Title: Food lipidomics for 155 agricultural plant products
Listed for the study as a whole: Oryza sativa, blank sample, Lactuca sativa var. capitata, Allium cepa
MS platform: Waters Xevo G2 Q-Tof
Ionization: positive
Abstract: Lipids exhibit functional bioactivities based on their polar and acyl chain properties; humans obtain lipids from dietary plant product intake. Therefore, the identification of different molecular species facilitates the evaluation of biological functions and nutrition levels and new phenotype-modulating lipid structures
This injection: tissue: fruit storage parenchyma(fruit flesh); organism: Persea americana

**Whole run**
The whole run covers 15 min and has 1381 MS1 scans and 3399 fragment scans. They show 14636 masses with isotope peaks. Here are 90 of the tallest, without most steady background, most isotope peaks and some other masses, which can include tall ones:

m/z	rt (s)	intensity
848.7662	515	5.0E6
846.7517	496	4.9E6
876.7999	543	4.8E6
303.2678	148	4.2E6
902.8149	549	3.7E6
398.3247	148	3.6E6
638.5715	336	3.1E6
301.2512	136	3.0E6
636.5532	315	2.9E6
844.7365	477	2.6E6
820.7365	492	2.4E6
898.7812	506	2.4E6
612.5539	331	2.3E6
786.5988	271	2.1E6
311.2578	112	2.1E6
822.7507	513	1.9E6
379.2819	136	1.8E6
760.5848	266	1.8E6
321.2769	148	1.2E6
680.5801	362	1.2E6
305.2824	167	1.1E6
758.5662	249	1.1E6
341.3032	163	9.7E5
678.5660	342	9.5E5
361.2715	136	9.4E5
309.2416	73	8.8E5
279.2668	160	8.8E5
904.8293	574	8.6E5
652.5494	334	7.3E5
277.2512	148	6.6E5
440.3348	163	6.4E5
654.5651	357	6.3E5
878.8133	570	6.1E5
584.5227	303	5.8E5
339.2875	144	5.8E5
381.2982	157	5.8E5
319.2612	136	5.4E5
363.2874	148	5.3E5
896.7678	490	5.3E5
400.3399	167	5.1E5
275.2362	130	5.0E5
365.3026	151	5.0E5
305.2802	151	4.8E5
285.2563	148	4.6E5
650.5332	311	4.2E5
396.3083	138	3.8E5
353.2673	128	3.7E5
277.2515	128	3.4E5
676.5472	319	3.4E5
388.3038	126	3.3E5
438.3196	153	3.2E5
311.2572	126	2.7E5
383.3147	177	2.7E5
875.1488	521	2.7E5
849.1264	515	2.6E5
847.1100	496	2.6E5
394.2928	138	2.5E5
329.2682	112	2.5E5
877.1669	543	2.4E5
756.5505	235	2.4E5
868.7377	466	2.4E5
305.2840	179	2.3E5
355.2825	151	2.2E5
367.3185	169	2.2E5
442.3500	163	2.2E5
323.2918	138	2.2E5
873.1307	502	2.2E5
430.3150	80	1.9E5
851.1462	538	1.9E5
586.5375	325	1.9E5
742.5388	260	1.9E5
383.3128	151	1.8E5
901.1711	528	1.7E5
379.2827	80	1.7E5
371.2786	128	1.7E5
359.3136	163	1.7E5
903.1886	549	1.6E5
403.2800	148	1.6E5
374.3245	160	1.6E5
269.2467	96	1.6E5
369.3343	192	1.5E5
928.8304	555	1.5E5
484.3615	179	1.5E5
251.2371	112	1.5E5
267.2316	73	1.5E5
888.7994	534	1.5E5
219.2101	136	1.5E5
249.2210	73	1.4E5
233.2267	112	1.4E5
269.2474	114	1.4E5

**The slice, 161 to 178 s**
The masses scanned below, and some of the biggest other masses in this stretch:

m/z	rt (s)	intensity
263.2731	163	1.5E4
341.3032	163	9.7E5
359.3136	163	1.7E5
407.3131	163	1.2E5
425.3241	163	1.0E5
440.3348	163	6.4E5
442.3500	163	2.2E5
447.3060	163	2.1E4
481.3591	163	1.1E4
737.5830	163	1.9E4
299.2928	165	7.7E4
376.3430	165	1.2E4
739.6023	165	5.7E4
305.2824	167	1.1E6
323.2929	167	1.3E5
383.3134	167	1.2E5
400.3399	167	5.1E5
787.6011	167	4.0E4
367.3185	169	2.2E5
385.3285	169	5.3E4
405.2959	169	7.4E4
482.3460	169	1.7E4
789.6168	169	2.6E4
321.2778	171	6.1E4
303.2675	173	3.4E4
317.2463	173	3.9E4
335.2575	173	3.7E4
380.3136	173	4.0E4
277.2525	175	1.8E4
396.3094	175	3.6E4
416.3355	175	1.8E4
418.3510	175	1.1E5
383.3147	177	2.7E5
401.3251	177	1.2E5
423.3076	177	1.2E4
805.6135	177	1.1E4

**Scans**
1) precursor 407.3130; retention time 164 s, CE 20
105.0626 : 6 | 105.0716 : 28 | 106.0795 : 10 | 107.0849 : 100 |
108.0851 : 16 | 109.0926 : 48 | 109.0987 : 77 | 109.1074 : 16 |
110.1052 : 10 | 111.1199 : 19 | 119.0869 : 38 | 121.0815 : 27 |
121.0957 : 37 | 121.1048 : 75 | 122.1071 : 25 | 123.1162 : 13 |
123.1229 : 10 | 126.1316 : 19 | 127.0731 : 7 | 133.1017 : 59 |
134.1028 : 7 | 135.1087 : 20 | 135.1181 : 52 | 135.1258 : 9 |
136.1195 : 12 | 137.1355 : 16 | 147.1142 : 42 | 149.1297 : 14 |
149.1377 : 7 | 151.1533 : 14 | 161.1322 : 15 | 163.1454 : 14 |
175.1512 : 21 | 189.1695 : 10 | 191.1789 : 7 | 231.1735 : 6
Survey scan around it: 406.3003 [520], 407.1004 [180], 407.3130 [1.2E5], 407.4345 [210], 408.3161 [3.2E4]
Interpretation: The ion is C25H43O4+. Some main peaks are unassigned, so the spectrum may be mixed.

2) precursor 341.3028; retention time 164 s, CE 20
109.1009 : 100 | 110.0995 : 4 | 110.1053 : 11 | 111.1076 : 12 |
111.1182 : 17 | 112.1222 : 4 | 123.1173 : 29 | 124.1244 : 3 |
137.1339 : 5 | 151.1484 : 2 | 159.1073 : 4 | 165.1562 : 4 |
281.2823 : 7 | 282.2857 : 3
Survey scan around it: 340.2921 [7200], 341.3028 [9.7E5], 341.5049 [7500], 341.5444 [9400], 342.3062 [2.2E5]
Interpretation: Ion formula probably C21H41O3+. This ion alone may not settle the call. Confidence 0.86.

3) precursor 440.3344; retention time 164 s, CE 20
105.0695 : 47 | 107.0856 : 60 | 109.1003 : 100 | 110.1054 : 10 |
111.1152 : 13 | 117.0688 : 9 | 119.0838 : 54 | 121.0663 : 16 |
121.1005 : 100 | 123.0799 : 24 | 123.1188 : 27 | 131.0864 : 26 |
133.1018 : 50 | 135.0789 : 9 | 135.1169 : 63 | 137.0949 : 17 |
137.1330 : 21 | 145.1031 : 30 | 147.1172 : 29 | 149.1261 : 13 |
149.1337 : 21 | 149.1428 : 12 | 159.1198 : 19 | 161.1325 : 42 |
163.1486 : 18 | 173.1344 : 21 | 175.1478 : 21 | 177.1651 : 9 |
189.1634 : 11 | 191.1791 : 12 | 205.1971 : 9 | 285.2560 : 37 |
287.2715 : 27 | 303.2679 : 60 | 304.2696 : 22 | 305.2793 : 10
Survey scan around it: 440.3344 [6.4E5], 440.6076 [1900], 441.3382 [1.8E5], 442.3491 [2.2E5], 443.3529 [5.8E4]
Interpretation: Likely formula C25H42O5 ([M+NH4]+, ion C25H46NO5+). Confidence 0.93.
Structure candidates for C25H42O5 [M+NH4]+, most likely first:
CCCCCC=CCC=CCCCCCCCC(=O)CC(COC(C)=O)OC(C)=O (0.07)
CCCCCCCC=CCCCCCCCC=C1CC(CO)(COC(C)=O)OC1=O (0.05)
something else (0.88)

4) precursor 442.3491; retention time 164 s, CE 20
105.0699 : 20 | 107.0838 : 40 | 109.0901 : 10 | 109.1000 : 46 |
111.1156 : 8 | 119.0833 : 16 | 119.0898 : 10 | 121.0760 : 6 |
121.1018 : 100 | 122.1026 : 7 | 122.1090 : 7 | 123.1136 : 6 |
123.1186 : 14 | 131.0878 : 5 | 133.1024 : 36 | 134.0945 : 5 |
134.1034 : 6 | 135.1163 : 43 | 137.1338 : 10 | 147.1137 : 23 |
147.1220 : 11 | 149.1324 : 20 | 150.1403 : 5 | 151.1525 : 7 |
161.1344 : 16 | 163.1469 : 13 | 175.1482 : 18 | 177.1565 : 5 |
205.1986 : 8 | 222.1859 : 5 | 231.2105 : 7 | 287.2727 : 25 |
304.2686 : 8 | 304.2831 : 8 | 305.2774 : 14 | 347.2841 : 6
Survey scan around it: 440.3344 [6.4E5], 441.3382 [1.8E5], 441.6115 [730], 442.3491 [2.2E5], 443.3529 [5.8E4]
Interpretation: By mass alone: 149.1324 C11H17+, 121.0760 C7H9N2+, 105.0699 C8H9+.

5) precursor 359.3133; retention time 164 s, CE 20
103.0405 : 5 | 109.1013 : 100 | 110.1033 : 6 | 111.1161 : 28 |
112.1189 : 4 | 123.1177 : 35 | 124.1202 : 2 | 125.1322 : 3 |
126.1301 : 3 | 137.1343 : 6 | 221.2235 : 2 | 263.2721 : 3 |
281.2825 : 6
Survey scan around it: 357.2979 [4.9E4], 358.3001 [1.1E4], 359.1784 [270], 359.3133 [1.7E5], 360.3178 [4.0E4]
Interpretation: Assigned ions: 281.2825 C19H37O+, 111.1161 C8H15+, 109.1013 C8H13+. Likely formula C21H42O4 ([M+H]+, ion C21H43O4+). Confidence 0.96. Likely class: Fatty Acyls.
Structure candidates for C21H42O4 [M+H]+, most likely first:
CCCCCCCCCCCCCCCC(O)CC(O)COC(C)=O (in silico) (0.13)
1-O-(2R-methoxy-4Z-heptadecenyl)-glycerol, CCCCCCCCCCCCC=CCC(COCC(O)CO)OC (0.03)
something else (0.84)

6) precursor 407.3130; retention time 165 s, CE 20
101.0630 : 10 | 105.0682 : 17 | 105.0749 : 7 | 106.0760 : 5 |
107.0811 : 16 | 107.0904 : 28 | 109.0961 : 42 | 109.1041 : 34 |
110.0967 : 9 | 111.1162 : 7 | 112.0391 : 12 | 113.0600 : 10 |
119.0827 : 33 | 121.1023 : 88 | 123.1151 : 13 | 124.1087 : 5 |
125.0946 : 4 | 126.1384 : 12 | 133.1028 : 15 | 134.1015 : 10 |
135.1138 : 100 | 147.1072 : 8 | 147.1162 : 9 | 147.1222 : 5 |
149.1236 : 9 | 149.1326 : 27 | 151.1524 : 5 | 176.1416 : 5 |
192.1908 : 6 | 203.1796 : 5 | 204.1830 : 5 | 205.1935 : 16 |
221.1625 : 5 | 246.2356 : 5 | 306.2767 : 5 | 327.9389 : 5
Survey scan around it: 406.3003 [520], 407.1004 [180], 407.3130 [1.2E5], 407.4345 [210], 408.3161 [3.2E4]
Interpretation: Assigned product ions: 149.1326 C11H17+, 147.1162 C11H15+, 113.0600 C6H9O2+, 111.1162 C8H15+. Ion formula probably C25H43O4+. Some main peaks are unassigned, so the spectrum may be mixed.

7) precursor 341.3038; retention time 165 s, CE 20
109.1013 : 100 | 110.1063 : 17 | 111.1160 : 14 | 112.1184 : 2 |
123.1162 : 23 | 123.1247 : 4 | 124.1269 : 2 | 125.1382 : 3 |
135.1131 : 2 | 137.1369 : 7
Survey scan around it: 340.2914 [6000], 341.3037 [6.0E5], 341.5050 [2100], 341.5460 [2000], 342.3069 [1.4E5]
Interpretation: Elutes with scan 5, and together they fit one molecule, C21H42O4, as [M+H]+ there and [M+H-H2O]+ here. So this ion is probably C21H41O3+.

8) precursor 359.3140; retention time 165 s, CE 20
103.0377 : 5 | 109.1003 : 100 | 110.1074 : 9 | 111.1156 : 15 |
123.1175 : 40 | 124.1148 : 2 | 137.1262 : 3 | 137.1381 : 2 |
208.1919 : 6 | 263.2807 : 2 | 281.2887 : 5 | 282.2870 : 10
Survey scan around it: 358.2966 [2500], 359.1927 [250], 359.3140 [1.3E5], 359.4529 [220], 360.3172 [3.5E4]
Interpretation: The ion is C21H43O4+. A better scan would help confirm this. Confidence 0.93.

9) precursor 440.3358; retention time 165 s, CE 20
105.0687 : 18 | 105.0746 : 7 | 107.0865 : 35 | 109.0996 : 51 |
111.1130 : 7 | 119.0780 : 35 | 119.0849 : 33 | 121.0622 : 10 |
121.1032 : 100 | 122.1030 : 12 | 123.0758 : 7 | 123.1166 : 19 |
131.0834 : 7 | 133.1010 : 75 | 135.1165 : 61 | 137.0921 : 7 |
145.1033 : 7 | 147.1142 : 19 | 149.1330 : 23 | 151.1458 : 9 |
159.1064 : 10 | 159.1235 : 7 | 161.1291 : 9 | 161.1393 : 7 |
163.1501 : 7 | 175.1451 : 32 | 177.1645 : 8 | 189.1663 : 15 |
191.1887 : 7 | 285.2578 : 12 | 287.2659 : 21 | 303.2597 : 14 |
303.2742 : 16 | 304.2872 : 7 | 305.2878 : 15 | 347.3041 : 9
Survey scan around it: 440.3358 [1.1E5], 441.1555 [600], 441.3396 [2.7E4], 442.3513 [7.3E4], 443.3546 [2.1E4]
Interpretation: Ion formula probably C25H46NO5+. A better scan would help confirm this.

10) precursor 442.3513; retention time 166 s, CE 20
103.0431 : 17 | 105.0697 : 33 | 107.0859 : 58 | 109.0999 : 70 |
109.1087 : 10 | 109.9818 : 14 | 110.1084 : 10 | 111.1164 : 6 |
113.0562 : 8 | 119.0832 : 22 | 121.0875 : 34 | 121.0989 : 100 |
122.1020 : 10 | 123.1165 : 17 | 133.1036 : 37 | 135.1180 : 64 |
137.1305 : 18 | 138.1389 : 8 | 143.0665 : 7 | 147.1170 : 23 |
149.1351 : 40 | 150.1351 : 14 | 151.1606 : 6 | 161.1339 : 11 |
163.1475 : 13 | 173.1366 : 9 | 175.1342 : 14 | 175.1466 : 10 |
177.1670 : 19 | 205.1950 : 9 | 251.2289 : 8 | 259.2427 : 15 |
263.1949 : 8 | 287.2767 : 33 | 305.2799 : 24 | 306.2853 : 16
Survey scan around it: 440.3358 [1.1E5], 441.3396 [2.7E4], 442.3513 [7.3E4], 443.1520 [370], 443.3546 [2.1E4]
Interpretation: The ion is C25H48NO5+. A better scan would help confirm this.

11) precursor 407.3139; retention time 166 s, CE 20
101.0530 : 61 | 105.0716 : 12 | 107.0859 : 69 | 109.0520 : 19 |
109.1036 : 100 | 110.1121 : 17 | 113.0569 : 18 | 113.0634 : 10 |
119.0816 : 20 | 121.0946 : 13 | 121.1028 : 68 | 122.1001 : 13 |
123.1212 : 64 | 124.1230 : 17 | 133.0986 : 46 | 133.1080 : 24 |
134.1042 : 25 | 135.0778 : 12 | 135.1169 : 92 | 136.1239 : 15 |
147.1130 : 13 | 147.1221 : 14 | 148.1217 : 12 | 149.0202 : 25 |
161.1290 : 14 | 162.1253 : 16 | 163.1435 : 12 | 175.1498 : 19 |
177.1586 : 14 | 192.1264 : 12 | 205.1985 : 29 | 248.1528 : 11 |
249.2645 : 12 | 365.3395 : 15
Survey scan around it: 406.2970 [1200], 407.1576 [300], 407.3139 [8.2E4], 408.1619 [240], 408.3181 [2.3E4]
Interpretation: The ion is C25H43O4+. Some main peaks are unassigned, so the spectrum may be mixed.

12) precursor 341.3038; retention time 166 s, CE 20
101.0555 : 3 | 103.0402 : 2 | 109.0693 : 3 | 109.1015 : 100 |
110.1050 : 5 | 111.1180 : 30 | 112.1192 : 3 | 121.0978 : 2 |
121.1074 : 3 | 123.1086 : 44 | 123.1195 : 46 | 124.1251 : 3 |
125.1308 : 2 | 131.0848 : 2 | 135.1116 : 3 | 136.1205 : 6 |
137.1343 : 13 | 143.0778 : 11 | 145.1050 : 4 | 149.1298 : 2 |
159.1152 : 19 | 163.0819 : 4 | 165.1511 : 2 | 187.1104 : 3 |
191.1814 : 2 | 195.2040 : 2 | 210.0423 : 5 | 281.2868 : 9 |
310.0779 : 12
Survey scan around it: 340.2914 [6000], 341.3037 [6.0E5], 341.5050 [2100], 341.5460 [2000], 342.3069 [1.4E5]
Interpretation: Appears at about the same time as scan 5, and together they fit one molecule, C21H42O4, as [M+H]+ there and [M+H-H2O]+ here. The ion is then C21H41O3+.

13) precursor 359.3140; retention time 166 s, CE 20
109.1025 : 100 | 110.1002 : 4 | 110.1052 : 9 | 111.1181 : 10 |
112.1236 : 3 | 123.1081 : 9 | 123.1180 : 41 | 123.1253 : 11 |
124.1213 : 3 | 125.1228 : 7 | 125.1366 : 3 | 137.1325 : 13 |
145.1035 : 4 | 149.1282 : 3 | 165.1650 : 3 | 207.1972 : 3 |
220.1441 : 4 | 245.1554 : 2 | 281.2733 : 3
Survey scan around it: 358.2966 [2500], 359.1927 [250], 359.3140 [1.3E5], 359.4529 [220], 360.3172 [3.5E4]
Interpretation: The ion is C21H43O4+. This ion alone may not settle the call.

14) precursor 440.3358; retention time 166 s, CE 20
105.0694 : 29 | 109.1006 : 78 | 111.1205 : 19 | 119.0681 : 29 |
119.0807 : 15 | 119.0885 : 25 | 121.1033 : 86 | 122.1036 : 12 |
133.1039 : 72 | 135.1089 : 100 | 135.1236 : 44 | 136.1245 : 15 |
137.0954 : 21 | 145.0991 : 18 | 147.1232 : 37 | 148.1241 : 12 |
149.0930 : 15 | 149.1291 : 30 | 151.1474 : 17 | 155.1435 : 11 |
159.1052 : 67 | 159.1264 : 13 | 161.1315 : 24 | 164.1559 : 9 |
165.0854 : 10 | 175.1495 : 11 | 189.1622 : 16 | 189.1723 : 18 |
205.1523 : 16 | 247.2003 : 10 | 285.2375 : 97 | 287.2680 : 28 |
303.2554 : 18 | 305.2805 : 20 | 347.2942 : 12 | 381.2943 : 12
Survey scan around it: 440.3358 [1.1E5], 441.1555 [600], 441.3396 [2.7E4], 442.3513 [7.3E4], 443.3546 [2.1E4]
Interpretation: Fragment formulas: 347.2942 C23H39O2+, 161.1315 C12H17+, 151.1474 C11H19+, 137.0954 C9H13O+, 109.1006 C8H13+, 105.0694 C8H9+. Ion formula probably C25H46NO5+. Some main peaks are unassigned, so the spectrum may be mixed.

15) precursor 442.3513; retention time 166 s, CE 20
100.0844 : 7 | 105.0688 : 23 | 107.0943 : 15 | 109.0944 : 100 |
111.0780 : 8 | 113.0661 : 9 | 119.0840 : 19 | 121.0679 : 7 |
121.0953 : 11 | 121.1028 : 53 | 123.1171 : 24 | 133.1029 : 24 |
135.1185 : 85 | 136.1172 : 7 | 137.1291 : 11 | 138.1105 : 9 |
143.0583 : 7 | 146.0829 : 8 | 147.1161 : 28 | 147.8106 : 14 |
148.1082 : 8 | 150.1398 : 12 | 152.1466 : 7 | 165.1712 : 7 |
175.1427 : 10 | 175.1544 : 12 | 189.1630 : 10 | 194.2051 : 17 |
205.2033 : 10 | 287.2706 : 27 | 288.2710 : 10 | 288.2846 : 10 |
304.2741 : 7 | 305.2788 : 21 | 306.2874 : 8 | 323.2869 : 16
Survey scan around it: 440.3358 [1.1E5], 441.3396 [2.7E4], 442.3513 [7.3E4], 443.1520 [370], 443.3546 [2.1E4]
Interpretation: The ion is C25H48NO5+. A better scan would help confirm this. Some main peaks are unassigned, so the spectrum may be mixed.

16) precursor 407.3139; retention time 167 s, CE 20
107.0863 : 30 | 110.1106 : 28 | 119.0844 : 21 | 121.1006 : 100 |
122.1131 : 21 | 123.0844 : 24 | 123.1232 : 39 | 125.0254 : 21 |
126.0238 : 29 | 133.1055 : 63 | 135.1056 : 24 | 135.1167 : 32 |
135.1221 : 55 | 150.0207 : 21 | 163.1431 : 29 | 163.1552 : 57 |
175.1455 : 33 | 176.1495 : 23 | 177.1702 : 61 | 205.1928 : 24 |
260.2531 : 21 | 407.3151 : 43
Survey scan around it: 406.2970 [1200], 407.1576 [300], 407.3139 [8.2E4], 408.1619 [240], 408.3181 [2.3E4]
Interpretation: Ion formula probably C25H43O4+. Some main peaks are unassigned, so the spectrum may be mixed.

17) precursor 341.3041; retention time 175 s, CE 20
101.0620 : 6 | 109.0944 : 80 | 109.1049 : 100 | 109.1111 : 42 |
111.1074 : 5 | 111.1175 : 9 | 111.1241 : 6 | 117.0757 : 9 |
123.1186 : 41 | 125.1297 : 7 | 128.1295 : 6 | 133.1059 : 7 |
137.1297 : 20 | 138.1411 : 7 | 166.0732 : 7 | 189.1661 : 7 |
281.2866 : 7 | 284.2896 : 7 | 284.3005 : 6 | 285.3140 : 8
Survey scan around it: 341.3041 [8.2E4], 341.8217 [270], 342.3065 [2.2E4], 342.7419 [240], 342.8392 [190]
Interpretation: Comes out with scan 5, and the two masses fit one molecule, C21H42O4, as [M+H]+ there and [M+H-H2O]+ here. The ion is then C21H41O3+.

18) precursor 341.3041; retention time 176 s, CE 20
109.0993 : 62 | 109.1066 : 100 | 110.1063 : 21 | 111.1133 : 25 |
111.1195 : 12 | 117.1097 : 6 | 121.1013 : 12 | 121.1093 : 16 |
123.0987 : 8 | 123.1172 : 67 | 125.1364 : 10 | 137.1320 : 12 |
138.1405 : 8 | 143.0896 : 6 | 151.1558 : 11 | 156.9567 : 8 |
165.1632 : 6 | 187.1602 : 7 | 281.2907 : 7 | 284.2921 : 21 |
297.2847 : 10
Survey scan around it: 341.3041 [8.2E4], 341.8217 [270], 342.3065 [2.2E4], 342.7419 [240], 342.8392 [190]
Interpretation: Appears at about the same time as scan 5, and together they fit one molecule, C21H42O4, as [M+H]+ there and [M+H-H2O]+ here. So this ion is probably C21H41O3+.

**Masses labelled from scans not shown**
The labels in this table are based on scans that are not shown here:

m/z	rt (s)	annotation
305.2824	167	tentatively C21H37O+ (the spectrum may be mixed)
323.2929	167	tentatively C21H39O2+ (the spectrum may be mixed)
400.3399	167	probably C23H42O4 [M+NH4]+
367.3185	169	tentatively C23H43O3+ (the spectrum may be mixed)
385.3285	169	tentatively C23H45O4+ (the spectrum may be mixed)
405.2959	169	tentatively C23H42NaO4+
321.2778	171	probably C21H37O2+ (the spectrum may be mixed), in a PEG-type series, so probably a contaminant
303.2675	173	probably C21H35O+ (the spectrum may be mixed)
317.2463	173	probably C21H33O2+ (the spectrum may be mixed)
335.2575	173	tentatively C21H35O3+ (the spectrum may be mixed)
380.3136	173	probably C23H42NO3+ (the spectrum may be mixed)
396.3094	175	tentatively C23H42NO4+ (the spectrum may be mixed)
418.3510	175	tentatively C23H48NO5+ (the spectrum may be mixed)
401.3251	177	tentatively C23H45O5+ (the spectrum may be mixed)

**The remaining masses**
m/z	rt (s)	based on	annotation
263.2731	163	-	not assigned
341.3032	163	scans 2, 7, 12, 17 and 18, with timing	probably [M+H-H2O]+ of the molecule that gives 359.3136 (C21H42O4)
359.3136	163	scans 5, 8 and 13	probably C21H42O4 [M+H]+
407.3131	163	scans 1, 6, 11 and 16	probably C25H43O4+ (the spectrum may be mixed)
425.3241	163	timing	probably [M+H]+ of the molecule that gives 442.3500 (C25H44O5)
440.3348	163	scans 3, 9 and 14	probably C25H42O5 [M+NH4]+
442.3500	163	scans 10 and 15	probably C25H48NO5+, which with 425.3241 and 447.3060 fits [M+NH4]+ of C25H44O5
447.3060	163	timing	probably [M+Na]+ of the molecule that gives 442.3500 (C25H44O5)
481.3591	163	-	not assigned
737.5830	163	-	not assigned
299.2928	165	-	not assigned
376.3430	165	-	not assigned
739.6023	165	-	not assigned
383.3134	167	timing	probably [M+H]+ of the molecule that gives 400.3399 (C23H42O4)
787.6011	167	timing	probably [2M+Na]+ of the molecule that gives 400.3399 (C23H42O4)
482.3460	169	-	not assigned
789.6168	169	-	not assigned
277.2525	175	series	likely a PEG-type polymer or detergent, in a series with steps of C2H4O
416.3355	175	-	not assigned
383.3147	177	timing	probably [M+H-H2O]+ of the molecule that gives 401.3251 (tentatively C23H44O5)
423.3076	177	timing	probably [M+Na]+ of the molecule that gives 401.3251 (tentatively C23H44O5)
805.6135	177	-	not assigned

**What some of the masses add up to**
- At 163 s, 2 masses probably come from one molecule, C21H42O4: 359.3136 [M+H]+ and 341.3032 [M+H-H2O]+.
- At 163 s, 3 masses probably come from one molecule, C25H44O5: 442.3500 [M+NH4]+, 425.3241 [M+H]+ and 447.3060 [M+Na]+.
- At 167 s, 3 masses probably come from one molecule, C23H42O4: 400.3399 [M+NH4]+, 383.3134 [M+H]+ and 787.6011 [2M+Na]+.
- At 177 s, 3 masses probably come from one molecule, C23H44O5: 401.3251 [M+H]+, 423.3076 [M+Na]+ and 383.3147 [M+H-H2O]+.